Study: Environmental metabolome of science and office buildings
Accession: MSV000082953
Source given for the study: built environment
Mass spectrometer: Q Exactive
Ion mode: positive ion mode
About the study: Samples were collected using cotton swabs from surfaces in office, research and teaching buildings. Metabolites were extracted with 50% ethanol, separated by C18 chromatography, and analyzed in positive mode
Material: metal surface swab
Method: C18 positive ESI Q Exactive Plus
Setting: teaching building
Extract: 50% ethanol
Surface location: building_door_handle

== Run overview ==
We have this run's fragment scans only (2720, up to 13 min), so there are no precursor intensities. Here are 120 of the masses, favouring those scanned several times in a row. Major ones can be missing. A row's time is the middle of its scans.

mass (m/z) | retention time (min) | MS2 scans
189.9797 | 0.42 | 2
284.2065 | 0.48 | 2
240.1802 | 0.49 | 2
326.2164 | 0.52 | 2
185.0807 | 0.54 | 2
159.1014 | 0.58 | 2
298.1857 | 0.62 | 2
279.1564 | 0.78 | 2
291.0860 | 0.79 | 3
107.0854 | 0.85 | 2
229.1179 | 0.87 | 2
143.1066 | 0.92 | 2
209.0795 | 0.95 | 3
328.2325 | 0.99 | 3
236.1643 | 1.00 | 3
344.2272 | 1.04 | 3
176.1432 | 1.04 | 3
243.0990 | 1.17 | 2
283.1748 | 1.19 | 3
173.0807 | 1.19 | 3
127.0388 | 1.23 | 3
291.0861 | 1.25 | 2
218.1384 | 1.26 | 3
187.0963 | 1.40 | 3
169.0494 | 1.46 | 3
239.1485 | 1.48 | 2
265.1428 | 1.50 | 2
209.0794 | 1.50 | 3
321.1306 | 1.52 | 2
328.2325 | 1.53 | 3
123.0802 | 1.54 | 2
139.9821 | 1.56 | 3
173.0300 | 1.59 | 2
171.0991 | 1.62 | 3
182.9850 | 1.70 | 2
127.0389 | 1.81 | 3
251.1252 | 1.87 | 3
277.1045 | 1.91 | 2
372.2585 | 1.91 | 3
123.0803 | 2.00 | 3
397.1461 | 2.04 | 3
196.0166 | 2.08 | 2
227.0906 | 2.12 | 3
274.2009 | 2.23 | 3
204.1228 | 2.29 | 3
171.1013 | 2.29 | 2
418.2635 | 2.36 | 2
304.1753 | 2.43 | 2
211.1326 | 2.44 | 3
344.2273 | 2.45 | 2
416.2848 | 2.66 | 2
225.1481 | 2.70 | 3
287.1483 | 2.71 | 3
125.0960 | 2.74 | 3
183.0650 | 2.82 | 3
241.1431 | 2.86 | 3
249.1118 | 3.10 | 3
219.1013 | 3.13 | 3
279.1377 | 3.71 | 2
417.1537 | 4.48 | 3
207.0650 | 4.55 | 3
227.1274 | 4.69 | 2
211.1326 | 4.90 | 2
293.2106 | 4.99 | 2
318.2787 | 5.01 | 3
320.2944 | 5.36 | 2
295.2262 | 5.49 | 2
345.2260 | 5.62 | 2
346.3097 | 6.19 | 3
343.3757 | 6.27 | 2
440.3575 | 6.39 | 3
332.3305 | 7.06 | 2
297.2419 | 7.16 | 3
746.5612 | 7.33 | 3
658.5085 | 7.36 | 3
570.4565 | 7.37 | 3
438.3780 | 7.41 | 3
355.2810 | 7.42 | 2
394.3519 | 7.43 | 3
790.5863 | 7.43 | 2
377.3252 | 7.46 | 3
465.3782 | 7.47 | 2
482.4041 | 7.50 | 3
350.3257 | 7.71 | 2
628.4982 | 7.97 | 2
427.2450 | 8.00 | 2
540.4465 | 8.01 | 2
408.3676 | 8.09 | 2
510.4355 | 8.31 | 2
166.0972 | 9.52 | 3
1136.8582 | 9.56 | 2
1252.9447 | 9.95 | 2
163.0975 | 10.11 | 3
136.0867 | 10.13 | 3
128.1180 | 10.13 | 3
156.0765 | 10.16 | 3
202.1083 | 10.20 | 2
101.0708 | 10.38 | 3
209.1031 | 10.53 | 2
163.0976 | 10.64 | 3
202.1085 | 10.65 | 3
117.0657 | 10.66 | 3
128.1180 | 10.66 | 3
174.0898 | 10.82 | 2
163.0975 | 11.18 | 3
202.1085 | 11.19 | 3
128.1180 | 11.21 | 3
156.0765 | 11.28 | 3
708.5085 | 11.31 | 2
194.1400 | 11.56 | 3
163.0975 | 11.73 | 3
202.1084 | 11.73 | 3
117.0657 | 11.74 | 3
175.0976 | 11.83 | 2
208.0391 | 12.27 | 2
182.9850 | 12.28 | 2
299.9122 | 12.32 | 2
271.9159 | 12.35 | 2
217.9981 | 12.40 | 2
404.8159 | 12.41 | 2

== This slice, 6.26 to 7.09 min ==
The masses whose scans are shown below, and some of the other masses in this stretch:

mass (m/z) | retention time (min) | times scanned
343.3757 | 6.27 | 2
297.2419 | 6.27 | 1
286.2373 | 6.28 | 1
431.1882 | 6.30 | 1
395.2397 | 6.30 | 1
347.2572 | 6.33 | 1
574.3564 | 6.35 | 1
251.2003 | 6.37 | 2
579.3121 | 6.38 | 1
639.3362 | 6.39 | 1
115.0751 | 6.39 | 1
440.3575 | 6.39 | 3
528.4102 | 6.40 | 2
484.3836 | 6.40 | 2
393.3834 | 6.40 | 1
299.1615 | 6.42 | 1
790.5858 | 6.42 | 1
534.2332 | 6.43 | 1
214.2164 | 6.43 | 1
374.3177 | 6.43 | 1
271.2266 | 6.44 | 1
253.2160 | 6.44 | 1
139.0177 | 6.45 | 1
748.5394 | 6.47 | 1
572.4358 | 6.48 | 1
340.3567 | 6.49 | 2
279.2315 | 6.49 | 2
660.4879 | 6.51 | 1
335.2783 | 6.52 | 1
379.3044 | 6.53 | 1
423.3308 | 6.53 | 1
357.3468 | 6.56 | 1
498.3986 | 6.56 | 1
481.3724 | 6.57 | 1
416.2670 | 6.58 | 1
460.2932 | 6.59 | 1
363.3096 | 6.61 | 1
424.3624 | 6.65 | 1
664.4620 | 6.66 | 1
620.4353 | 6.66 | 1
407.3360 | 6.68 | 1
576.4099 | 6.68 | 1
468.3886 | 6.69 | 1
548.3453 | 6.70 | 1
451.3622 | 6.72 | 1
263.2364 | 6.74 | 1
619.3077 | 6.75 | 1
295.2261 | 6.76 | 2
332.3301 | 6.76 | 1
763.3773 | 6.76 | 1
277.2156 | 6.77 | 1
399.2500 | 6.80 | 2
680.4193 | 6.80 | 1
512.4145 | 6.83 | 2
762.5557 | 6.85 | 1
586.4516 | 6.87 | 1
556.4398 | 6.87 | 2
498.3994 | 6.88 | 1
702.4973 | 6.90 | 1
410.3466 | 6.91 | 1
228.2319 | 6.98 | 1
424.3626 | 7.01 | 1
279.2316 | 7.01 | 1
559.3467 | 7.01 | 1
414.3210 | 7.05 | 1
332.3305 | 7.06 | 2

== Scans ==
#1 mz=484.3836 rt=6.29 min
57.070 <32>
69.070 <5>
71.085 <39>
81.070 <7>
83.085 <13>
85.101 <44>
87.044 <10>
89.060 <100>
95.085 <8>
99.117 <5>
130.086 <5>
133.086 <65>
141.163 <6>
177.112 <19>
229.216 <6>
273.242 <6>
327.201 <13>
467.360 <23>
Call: Tentatively CCCCCCCCCCOCCOCCOCCOCCOCCOCCOCCO or a related isomer (C24H50O8, [M+NH4]+). Confidence 0.66. Class: Organooxygen compounds.
Fragment ions: 57.070 C4H9+; 69.070 C5H9+; 71.085 C5H11+; 81.070 C6H9+; 83.085 C6H11+; 85.101 C6H13+; 87.044 C4H7O2+; 89.060 C4H9O2+; 95.085 C7H11+; 99.117 C7H15+; 133.086 C6H13O3+; 141.163 C10H21+; 177.112 C8H17O4+; 229.216 C14H29O2+; 327.201 C14H31O8+

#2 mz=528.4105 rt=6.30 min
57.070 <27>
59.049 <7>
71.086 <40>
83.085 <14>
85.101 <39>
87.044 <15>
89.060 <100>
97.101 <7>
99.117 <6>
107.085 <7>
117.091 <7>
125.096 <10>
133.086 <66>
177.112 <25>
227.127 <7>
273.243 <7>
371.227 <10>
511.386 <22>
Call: Tentatively CCCCCCCCCCOCCOCCOCCOCCOCCOCCOCCOCCO or a related isomer (C26H54O9, [M+NH4]+). Confidence 0.69. Class: Organooxygen compounds.
Fragment ions: 57.070 C4H9+; 59.049 C3H7O+; 71.086 C5H11+; 83.085 C6H11+; 85.101 C6H13+; 87.044 C4H7O2+; 89.060 C4H9O2+; 97.101 C7H13+; 99.117 C7H15+; 107.085 C8H11+; 117.091 C6H13O2+; 125.096 C8H13O+; 133.086 C6H13O3+; 177.112 C8H17O4+; 227.127 C12H19O4+; 273.243 C16H33O3+; 371.227 C16H35O9+

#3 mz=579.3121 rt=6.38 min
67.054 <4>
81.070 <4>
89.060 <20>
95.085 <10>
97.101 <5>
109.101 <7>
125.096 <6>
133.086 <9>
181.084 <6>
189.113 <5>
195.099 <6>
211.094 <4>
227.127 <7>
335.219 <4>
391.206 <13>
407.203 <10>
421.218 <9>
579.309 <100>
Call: Low-mass fragments fit 133.086 C6H13O3+, 125.096 C8H13O+, 109.101 C8H13+, 97.101 C7H13+, 95.085 C7H11+, 89.060 C4H9O2+, 81.070 C6H9+, 67.054 C5H7+. No confident formula. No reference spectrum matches.

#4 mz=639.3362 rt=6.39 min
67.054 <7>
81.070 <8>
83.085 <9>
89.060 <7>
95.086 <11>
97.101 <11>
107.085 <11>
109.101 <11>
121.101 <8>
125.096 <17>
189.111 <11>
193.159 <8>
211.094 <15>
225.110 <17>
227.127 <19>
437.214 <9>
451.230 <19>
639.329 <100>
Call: Low-mass fragments fit 125.096 C8H13O+, 121.101 C9H13+, 109.101 C8H13+, 107.085 C8H11+, 97.101 C7H13+, 95.086 C7H11+, 89.060 C4H9O2+, 83.085 C6H11+, 81.070 C6H9+, 67.054 C5H7+. No confident formula. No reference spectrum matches.

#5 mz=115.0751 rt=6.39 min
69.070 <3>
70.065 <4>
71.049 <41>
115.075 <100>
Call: Low-mass fragments fit 71.049 C4H7O+, 70.065 C4H8N+, 69.070 C5H9+. No confident formula. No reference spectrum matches.

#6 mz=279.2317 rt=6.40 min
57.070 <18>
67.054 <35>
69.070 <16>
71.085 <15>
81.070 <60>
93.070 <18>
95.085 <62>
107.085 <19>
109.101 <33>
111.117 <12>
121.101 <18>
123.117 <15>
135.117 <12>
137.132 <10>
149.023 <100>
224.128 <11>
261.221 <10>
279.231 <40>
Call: Composition C18H31O2+; not identified further. Confidence 1.00. Class: Fatty Acyls.
Fragment ions: 57.070 C4H9+; 67.054 C5H7+; 69.070 C5H9+; 71.085 C5H11+; 81.070 C6H9+; 93.070 C7H9+; 95.085 C7H11+; 107.085 C8H11+; 109.101 C8H13+; 111.117 C8H15+; 121.101 C9H13+; 123.117 C9H15+; 135.117 C10H15+; 137.132 C10H17+; 261.221 C18H29O+ loss of H2O; 279.231 C18H31O2+ (precursor)

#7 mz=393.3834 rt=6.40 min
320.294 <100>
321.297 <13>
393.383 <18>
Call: Tentatively CCCCCC=CCC=CCCCCCCCC(=O)NCCC[N+](C)(C)CC or a related isomer (C25H49N2O, [M]+). Confidence 0.54. Class: Fatty Acyls.
Fragment ions: 320.294 C21H38NO+ loss of C4H11N; 393.383 C25H49N2O+ (precursor)

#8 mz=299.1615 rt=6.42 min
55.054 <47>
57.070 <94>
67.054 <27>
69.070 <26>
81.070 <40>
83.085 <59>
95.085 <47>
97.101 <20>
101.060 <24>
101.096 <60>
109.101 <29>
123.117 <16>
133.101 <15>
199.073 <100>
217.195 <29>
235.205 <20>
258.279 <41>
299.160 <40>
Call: [M+H]+ of C12H27O6P; best candidate, uncertain: Bis(2-butoxyethyl) hydrogen phosphate, CCCCOCCOP(=O)(O)OCCOCCCC. Confidence 0.68. Class: Organic phosphoric acids and derivatives.
Fragment ions: 55.054 C4H7+; 57.070 C4H9+; 67.054 C5H7+; 69.070 C5H9+; 81.070 C6H9+; 83.085 C6H11+; 95.085 C7H11+; 97.101 C7H13+; 101.060 C5H9O2+; 101.096 C6H13O+; 109.101 C8H13+; 123.117 C9H15+; 133.101 C10H13+; 199.073 C6H16O5P+; 299.160 C12H28O6P+ (precursor)
Candidates for C12H27O6P [M+H]+, with the chance of each: Bis(2-butoxyethyl) hydrogen phosphate, CCCCOCCOP(=O)(O)OCCOCCCC (68%); bis[2-(2-methylpropoxy)ethyl] hydrogen phosphate, CC(C)COCCOP(=O)(O)OCCOCC(C)C (5%); other (27%)

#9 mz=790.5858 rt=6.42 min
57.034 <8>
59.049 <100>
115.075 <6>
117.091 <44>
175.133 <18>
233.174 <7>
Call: Likely CC(O)COC(C)COC(C)COC(C)COC(C)COC(C)COC(C)COC(C)COC(C)COC(C)COC(C)COC(C)COC(C)CO (C39H80O14, [M+NH4]+). Confidence 0.77. Class: Organooxygen compounds.
Fragment ions: 57.034 C3H5O+; 59.049 C3H7O+; 115.075 C6H11O2+; 117.091 C6H13O2+; 175.133 C9H19O3+; 233.174 C12H25O4+
Candidates for C39H80O14 [M+NH4]+, with the chance of each: CC(O)COC(C)COC(C)COC(C)COC(C)COC(C)COC(C)COC(C)COC(C)COC(C)COC(C)COC(C)COC(C)CO (77%); other (23%)

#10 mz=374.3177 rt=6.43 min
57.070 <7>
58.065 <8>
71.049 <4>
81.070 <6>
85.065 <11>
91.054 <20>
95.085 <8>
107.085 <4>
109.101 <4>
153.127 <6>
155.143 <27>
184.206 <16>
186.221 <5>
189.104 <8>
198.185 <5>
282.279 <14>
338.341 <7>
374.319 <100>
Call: Precursor loses HCl to 338.341. Low-mass fragments fit 155.143 C10H19O+, 153.127 C10H17O+, 109.101 C8H13+, 107.085 C8H11+, 95.085 C7H11+, 91.054 C7H7+, 85.065 C5H9O+, 81.070 C6H9+, 71.049 C4H7O+, 58.065 C3H8N+, 57.070 C4H9+. No confident formula. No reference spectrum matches.

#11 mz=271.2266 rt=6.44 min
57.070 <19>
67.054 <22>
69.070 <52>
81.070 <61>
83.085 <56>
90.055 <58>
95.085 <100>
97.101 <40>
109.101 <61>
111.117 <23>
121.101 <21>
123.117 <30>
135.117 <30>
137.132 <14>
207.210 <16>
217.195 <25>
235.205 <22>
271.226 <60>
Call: C16H31O3+; most likely C16H30O3 as [M+H]+. No structure assigned. Confidence 0.87.
Fragment ions: 57.070 C4H9+; 67.054 C5H7+; 69.070 C5H9+; 81.070 C6H9+; 83.085 C6H11+; 95.085 C7H11+; 97.101 C7H13+; 109.101 C8H13+; 111.117 C8H15+; 121.101 C9H13+; 123.117 C9H15+; 135.117 C10H15+; 137.132 C10H17+; 207.210 C15H27+ loss of CH2O2 + H2O; 217.195 C16H25+ loss of 3 H2O; 235.205 C16H27O+ loss of 2 H2O; 271.226 C16H31O3+ (precursor)

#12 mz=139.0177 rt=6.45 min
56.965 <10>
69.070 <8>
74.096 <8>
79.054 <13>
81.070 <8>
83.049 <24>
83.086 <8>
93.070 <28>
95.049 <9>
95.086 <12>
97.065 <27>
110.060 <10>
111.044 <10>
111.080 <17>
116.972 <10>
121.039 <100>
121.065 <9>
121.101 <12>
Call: No confident formula. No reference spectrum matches.

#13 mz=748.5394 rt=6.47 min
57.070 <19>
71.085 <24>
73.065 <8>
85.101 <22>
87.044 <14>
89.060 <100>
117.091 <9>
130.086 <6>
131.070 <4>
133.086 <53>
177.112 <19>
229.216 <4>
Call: Tentatively CCCCCCCCCCOCCOCCOCCOCCOCCOCCOCCOCCOCCOCCOCCOCCOCCO or a related isomer (C36H74O14, [M+NH4]+). Confidence 0.60. Class: Organooxygen compounds.
Fragment ions: 57.070 C4H9+; 71.085 C5H11+; 73.065 C4H9O+; 85.101 C6H13+; 87.044 C4H7O2+; 89.060 C4H9O2+; 117.091 C6H13O2+; 131.070 C6H11O3+; 133.086 C6H13O3+; 177.112 C8H17O4+; 229.216 C14H29O2+

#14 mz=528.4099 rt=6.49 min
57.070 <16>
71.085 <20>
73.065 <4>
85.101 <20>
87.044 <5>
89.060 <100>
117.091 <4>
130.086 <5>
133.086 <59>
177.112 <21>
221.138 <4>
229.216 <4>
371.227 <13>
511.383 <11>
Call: Likely CCCCCCCCCCOCCOCCOCCOCCOCCOCCOCCOCCO or a close isomer (C26H54O9, [M+NH4]+). Confidence 0.71. Class: Organooxygen compounds.
Fragment ions: 57.070 C4H9+; 71.085 C5H11+; 73.065 C4H9O+; 85.101 C6H13+; 87.044 C4H7O2+; 89.060 C4H9O2+; 117.091 C6H13O2+; 133.086 C6H13O3+; 177.112 C8H17O4+; 221.138 C10H21O5+; 229.216 C14H29O2+; 371.227 C16H35O9+; 511.383 C26H55O9+ loss of NH3

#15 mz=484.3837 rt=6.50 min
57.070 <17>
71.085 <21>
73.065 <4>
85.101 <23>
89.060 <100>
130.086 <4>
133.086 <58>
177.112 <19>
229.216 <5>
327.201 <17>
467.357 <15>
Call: Tentatively CCCCCCCCCCOCCOCCOCCOCCOCCOCCOCCO or a related isomer (C24H50O8, [M+NH4]+). Confidence 0.68. Class: Organooxygen compounds.
Fragment ions: 57.070 C4H9+; 71.085 C5H11+; 73.065 C4H9O+; 85.101 C6H13+; 89.060 C4H9O2+; 133.086 C6H13O3+; 177.112 C8H17O4+; 229.216 C14H29O2+; 327.201 C14H31O8+; 467.357 C24H51O8+ loss of NH3

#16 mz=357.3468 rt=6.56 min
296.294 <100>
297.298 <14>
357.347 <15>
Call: C21H45N2O2+; most likely C21H44N2O2 as [M+H]+. No structure assigned. Confidence 0.90.
Fragment ions: 296.294 C19H38NO+ loss of C2H7NO; 357.347 C21H45N2O2+ (precursor)
Candidates for C21H44N2O2 [M+H]+, with the chance of each: 3-(hexadecanoylamino)-N,N-dimethylpropan-1-amine oxide, CCCCCCCCCCCCCCCC(=O)NCCC[N+](C)(C)[O-] (43%); N-[3-(2-hydroxyethylamino)propyl]hexadecanamide, CCCCCCCCCCCCCCCC(=O)NCCCNCCO (3%); other (54%)

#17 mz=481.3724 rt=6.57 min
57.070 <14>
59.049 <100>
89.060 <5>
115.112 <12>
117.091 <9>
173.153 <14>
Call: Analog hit: PPG (8) | CC(O)COC(C)COC(C)COC(C)COC(C)COC(C)COC(C)COC(C)CO | [M+H]+ | delta -1.9793 | +CH2 -O. Formula C25H52O8, [M+H]+. The formula is firmer than the structure.
Fragment ions: 57.070 C4H9+; 59.049 C3H7O+; 115.112 C7H15O+; 117.091 C6H13O2+; 173.153 C10H21O2+

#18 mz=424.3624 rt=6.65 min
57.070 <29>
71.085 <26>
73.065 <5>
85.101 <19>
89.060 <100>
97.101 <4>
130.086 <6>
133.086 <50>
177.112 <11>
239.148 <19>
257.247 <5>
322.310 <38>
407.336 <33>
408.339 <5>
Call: Composition C22H50NO6+; not identified further. Confidence 1.00. Class: Organooxygen compounds.
Fragment ions: 57.070 C4H9+; 71.085 C5H11+; 73.065 C4H9O+; 85.101 C6H13+; 97.101 C7H13+; 239.148 C10H23O6+; 322.310 C21H40NO+; 407.336 C22H47O6+ loss of NH3

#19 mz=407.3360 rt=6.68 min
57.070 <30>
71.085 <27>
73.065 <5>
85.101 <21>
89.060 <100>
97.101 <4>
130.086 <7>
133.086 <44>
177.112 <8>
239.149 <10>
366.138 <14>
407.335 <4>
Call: Putatively Laureth-5 (C22H46O6, [M+H]+): CCCCCCCCCCCCOCCOCCOCCOCCOCCO Chain isomers are possible. Class: Organooxygen compounds.
Fragment ions: 57.070 C4H9+; 71.085 C5H11+; 73.065 C4H9O+; 85.101 C6H13+; 97.101 C7H13+; 239.149 C10H23O6+; 407.335 C22H47O6+ (precursor)

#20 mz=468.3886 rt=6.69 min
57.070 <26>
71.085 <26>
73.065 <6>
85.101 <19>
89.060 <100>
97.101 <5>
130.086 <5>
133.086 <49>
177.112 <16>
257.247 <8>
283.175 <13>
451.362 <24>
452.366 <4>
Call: Tentatively Hexaethylene glycol monododecyl ether, CCCCCCCCCCCCOCCOCCOCCOCCOCCOCCO or a related isomer (C24H50O7, [M+NH4]+). Confidence 0.57. Class: Organooxygen compounds.
Fragment ions: 57.070 C4H9+; 71.085 C5H11+; 73.065 C4H9O+; 85.101 C6H13+; 97.101 C7H13+; 257.247 C16H33O2+; 283.175 C12H27O7+; 451.362 C24H51O7+ loss of NH3

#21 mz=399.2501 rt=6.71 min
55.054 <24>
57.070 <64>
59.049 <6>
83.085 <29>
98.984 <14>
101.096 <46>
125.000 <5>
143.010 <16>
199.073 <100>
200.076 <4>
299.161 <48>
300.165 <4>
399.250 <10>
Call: Likely Tri(butoxyethyl)phosphate, CCCCOCCOP(=O)(OCCOCCCC)OCCOCCCC (C18H39O7P, [M+H]+). Confidence 0.80. Class: Organic phosphoric acids and derivatives.
Fragment ions: 55.054 C4H7+; 57.070 C4H9+ (piece *CCCC); 59.049 C3H7O+; 83.085 C6H11+; 98.984 H4O4P+; 101.096 C6H13O+ (piece *CCOCCCC); 125.000 C2H6O4P+; 143.010 C2H8O5P+; 199.073 C6H16O5P+; 299.161 C12H28O6P+ (piece *OP(=O)(OCCOCCCC)OCCOCCCC); 399.250 C18H40O7P+ (precursor)
Candidates for C18H39O7P [M+H]+, with the chance of each: Tri(butoxyethyl)phosphate, CCCCOCCOP(=O)(OCCOCCCC)OCCOCCCC (80%); other (20%)

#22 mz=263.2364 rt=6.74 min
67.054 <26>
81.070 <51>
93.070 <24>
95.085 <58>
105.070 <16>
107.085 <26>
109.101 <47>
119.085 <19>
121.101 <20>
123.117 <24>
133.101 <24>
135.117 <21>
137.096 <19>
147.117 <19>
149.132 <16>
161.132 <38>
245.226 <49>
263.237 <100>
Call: Composition C18H31O+; not identified further. Confidence 1.00. Class: Fatty Acyls.
Fragment ions: 67.054 C5H7+; 81.070 C6H9+; 93.070 C7H9+; 95.085 C7H11+; 105.070 C8H9+; 107.085 C8H11+; 109.101 C8H13+; 119.085 C9H11+; 121.101 C9H13+; 123.117 C9H15+; 133.101 C10H13+; 135.117 C10H15+; 137.096 C9H13O+; 147.117 C11H15+; 149.132 C11H17+; 161.132 C12H17+; 245.226 C18H29+ loss of H2O; 263.237 C18H31O+ (precursor)

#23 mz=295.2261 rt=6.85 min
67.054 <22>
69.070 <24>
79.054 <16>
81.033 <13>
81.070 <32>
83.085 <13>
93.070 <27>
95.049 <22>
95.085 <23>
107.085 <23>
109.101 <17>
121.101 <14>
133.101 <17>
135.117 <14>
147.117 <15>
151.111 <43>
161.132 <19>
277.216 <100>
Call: C18H31O3+; most likely C18H30O3 as [M+H]+. No structure assigned. Confidence 0.99. Class: Fatty Acyls.
Fragment ions: 67.054 C5H7+; 69.070 C5H9+; 79.054 C6H7+; 81.033 C5H5O+; 81.070 C6H9+; 83.085 C6H11+; 93.070 C7H9+; 95.049 C6H7O+; 95.085 C7H11+; 107.085 C8H11+; 109.101 C8H13+; 121.101 C9H13+; 133.101 C10H13+; 135.117 C10H15+; 147.117 C11H15+; 151.111 C10H15O+; 161.132 C12H17+; 277.216 C18H29O2+ loss of H2O

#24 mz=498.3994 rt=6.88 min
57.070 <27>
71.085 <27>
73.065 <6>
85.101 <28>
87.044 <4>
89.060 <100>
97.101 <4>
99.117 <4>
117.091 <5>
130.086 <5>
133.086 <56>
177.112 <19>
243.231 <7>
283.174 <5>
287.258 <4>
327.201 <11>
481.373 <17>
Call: Tentatively CCCCCCCCCCCOCCOCCOCCOCCOCCOCCOCCO or a related isomer (C25H52O8, [M+NH4]+). Confidence 0.54. Class: Organooxygen compounds.
Fragment ions: 57.070 C4H9+; 71.085 C5H11+; 73.065 C4H9O+; 85.101 C6H13+; 87.044 C4H7O2+; 89.060 C4H9O2+; 97.101 C7H13+; 99.117 C7H15+; 117.091 C6H13O2+; 133.086 C6H13O3+; 177.112 C8H17O4+; 243.231 C15H31O2+; 283.174 C12H27O7+; 327.201 C14H31O8+; 481.373 C25H53O8+ loss of NH3

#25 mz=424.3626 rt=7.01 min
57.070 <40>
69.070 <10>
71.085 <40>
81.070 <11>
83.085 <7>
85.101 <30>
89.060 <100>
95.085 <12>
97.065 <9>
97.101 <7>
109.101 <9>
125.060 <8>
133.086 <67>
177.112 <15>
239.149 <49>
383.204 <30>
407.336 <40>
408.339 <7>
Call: Tentatively Laureth-5, CCCCCCCCCCCCOCCOCCOCCOCCOCCO or a related isomer (C22H46O6, [M+NH4]+). Confidence 0.57. Class: Organooxygen compounds. A better scan would help confirm this.
Fragment ions: 57.070 C4H9+; 69.070 C5H9+; 71.085 C5H11+; 81.070 C6H9+; 83.085 C6H11+; 85.101 C6H13+; 95.085 C7H11+; 97.065 C6H9O+; 97.101 C7H13+; 109.101 C8H13+; 125.060 C7H9O2+; 239.149 C10H23O6+; 407.336 C22H47O6+ loss of NH3

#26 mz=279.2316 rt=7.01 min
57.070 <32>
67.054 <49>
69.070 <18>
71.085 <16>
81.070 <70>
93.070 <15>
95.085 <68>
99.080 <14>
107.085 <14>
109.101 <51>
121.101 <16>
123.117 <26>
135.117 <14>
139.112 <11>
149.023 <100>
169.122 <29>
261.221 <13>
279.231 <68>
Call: Composition C18H31O2+; not identified further. Confidence 1.00. Class: Fatty Acyls.
Fragment ions: 57.070 C4H9+; 67.054 C5H7+; 69.070 C5H9+; 71.085 C5H11+; 81.070 C6H9+; 93.070 C7H9+; 95.085 C7H11+; 99.080 C6H11O+; 107.085 C8H11+; 109.101 C8H13+; 121.101 C9H13+; 123.117 C9H15+; 135.117 C10H15+; 139.112 C9H15O+; 169.122 C10H17O2+; 261.221 C18H29O+ loss of H2O; 279.231 C18H31O2+ (precursor)

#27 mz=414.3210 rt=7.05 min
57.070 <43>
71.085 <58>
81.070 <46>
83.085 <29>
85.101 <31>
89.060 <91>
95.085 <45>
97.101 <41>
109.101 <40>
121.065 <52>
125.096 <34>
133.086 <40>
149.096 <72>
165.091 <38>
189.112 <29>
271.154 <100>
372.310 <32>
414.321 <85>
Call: Composition C23H44NO5+; not identified further. Confidence 0.90.
Fragment ions: 57.070 C4H9+; 71.085 C5H11+; 81.070 C6H9+; 83.085 C6H11+; 85.101 C6H13+; 95.085 C7H11+; 97.101 C7H13+; 109.101 C8H13+; 121.065 C8H9O+; 125.096 C8H13O+; 149.096 C10H13O+; 165.091 C10H13O2+; 189.112 C9H17O4+; 271.154 C14H23O5+; 372.310 C21H42NO4+ loss of C2H2O; 414.321 C23H44NO5+ (precursor)

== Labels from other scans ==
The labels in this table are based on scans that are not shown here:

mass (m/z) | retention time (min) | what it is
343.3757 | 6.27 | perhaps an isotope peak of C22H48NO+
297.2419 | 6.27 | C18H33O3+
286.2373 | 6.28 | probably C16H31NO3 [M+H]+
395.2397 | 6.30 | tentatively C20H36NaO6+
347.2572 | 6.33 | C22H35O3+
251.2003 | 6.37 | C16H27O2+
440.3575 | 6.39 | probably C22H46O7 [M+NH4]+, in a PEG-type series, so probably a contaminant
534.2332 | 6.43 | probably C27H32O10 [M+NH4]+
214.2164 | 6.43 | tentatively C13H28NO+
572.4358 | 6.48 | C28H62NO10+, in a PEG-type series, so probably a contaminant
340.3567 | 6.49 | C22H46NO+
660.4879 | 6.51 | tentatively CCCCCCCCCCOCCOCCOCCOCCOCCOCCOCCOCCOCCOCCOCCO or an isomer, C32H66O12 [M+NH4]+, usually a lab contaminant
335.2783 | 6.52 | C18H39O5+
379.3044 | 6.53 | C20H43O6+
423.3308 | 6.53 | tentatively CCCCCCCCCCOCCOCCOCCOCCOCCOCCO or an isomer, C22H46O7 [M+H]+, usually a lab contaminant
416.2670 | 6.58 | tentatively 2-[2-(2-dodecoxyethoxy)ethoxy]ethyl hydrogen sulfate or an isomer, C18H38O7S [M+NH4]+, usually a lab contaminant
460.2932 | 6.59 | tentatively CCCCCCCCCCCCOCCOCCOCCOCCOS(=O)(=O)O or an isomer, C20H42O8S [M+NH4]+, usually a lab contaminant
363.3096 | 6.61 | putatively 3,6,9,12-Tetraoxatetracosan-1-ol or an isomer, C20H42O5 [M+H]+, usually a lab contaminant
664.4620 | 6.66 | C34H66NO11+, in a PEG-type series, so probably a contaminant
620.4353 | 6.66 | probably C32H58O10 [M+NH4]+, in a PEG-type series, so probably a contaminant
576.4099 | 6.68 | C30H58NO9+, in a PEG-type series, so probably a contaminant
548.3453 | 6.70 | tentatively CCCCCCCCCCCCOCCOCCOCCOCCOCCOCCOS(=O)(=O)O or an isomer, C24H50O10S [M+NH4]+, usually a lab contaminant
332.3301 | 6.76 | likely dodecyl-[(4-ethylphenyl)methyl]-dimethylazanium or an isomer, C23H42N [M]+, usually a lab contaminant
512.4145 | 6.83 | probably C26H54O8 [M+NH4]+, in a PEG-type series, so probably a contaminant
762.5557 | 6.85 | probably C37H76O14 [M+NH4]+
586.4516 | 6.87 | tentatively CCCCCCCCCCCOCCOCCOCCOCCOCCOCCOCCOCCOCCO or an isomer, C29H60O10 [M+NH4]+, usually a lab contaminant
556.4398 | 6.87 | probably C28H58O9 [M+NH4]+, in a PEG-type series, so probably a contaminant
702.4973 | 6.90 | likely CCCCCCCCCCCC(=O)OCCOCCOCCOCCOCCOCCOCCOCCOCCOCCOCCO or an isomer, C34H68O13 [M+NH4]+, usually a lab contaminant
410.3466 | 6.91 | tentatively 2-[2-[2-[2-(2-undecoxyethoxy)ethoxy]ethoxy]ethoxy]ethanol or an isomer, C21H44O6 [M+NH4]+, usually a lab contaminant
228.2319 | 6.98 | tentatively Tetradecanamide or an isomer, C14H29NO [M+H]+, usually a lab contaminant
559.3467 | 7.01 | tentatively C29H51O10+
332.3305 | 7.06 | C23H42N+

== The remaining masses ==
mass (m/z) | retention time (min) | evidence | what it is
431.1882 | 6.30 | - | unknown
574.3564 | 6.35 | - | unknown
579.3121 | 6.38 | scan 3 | unknown
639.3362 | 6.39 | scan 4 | unknown
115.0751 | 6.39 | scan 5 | unknown
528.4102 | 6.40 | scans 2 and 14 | likely CCCCCCCCCCOCCOCCOCCOCCOCCOCCOCCOCCO or an isomer, C26H54O9 [M+NH4]+, usually a lab contaminant
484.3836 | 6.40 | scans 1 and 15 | tentatively CCCCCCCCCCOCCOCCOCCOCCOCCOCCOCCO or an isomer, C24H50O8 [M+NH4]+, usually a lab contaminant
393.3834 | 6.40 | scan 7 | tentatively CCCCCC=CCC=CCCCCCCCC(=O)NCCC[N+](C)(C)CC or an isomer, C25H49N2O [M]+, usually a lab contaminant
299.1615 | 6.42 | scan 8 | tentatively Bis(2-butoxyethyl) hydrogen phosphate, C12H27O6P [M+H]+, usually a lab contaminant
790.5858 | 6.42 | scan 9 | likely CC(O)COC(C)COC(C)COC(C)COC(C)COC(C)COC(C)COC(C)COC(C)COC(C)COC(C)COC(C)COC(C)CO, C39H80O14 [M+NH4]+, usually a lab contaminant
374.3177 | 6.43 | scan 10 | unknown
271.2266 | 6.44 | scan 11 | probably C16H30O3 [M+H]+
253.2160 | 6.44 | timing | probably [M+H-H2O]+ of the molecule that gives 271.2266 (C16H30O3)
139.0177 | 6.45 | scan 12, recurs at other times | unknown (perhaps background, or a peak's tail)
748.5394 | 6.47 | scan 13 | tentatively CCCCCCCCCCOCCOCCOCCOCCOCCOCCOCCOCCOCCOCCOCCOCCOCCO or an isomer, C36H74O14 [M+NH4]+, usually a lab contaminant
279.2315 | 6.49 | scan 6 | C18H31O2+
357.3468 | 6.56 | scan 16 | probably C21H44N2O2 [M+H]+
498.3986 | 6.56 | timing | probably [M+NH4]+ of the molecule that gives 481.3724 (C25H52O8)
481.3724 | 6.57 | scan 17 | probably C25H52O8 [M+H]+
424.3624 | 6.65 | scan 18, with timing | probably [M+NH4]+ of the molecule that gives 407.3360 (putatively Laureth-5 or an isomer), usually a lab contaminant
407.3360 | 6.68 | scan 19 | putatively Laureth-5 or an isomer, C22H46O6 [M+H]+, usually a lab contaminant
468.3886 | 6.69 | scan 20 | tentatively Hexaethylene glycol monododecyl ether or an isomer, C24H50O7 [M+NH4]+, usually a lab contaminant
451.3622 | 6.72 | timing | probably [M+H]+ of the molecule that gives 468.3886 (tentatively Hexaethylene glycol monododecyl ether or an isomer), usually a lab contaminant
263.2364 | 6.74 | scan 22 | C18H31O+
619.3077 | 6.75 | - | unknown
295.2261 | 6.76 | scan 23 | probably C18H30O3 [M+H]+
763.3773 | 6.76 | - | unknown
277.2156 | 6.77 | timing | probably [M+H-H2O]+ of the molecule that gives 295.2261 (C18H30O3)
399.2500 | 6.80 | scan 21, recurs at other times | likely Tri(butoxyethyl)phosphate, C18H39O7P [M+H]+, usually a lab contaminant (perhaps background, or a peak's tail)
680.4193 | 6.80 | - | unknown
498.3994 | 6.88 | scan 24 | tentatively CCCCCCCCCCCOCCOCCOCCOCCOCCOCCOCCO or an isomer, C25H52O8 [M+NH4]+, usually a lab contaminant
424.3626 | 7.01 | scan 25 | tentatively Laureth-5 or an isomer, C22H46O6 [M+NH4]+, usually a lab contaminant
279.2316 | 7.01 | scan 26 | C18H31O2+
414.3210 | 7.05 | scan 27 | C23H44NO5+

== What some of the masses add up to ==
- At 6.44 min, 2 masses probably come from one molecule, C16H30O3: 271.2266 [M+H]+ and 253.2160 [M+H-H2O]+.
- At 6.57 min, 2 masses probably come from one molecule, C25H52O8: 481.3724 [M+H]+ and 498.3986 [M+NH4]+.
- At 6.68 min, 2 masses probably come from one molecule, putatively Laureth-5 or an isomer (C22H46O6), usually a lab contaminant: 407.3360 [M+H]+ and 424.3624 [M+NH4]+.
- At 6.69 min, 2 masses probably come from one molecule, tentatively Hexaethylene glycol monododecyl ether or an isomer (C24H50O7), usually a lab contaminant: 468.3886 [M+NH4]+ and 451.3622 [M+H]+.
- At 6.76 min, 2 masses probably come from one molecule, C18H30O3: 295.2261 [M+H]+ and 277.2156 [M+H-H2O]+.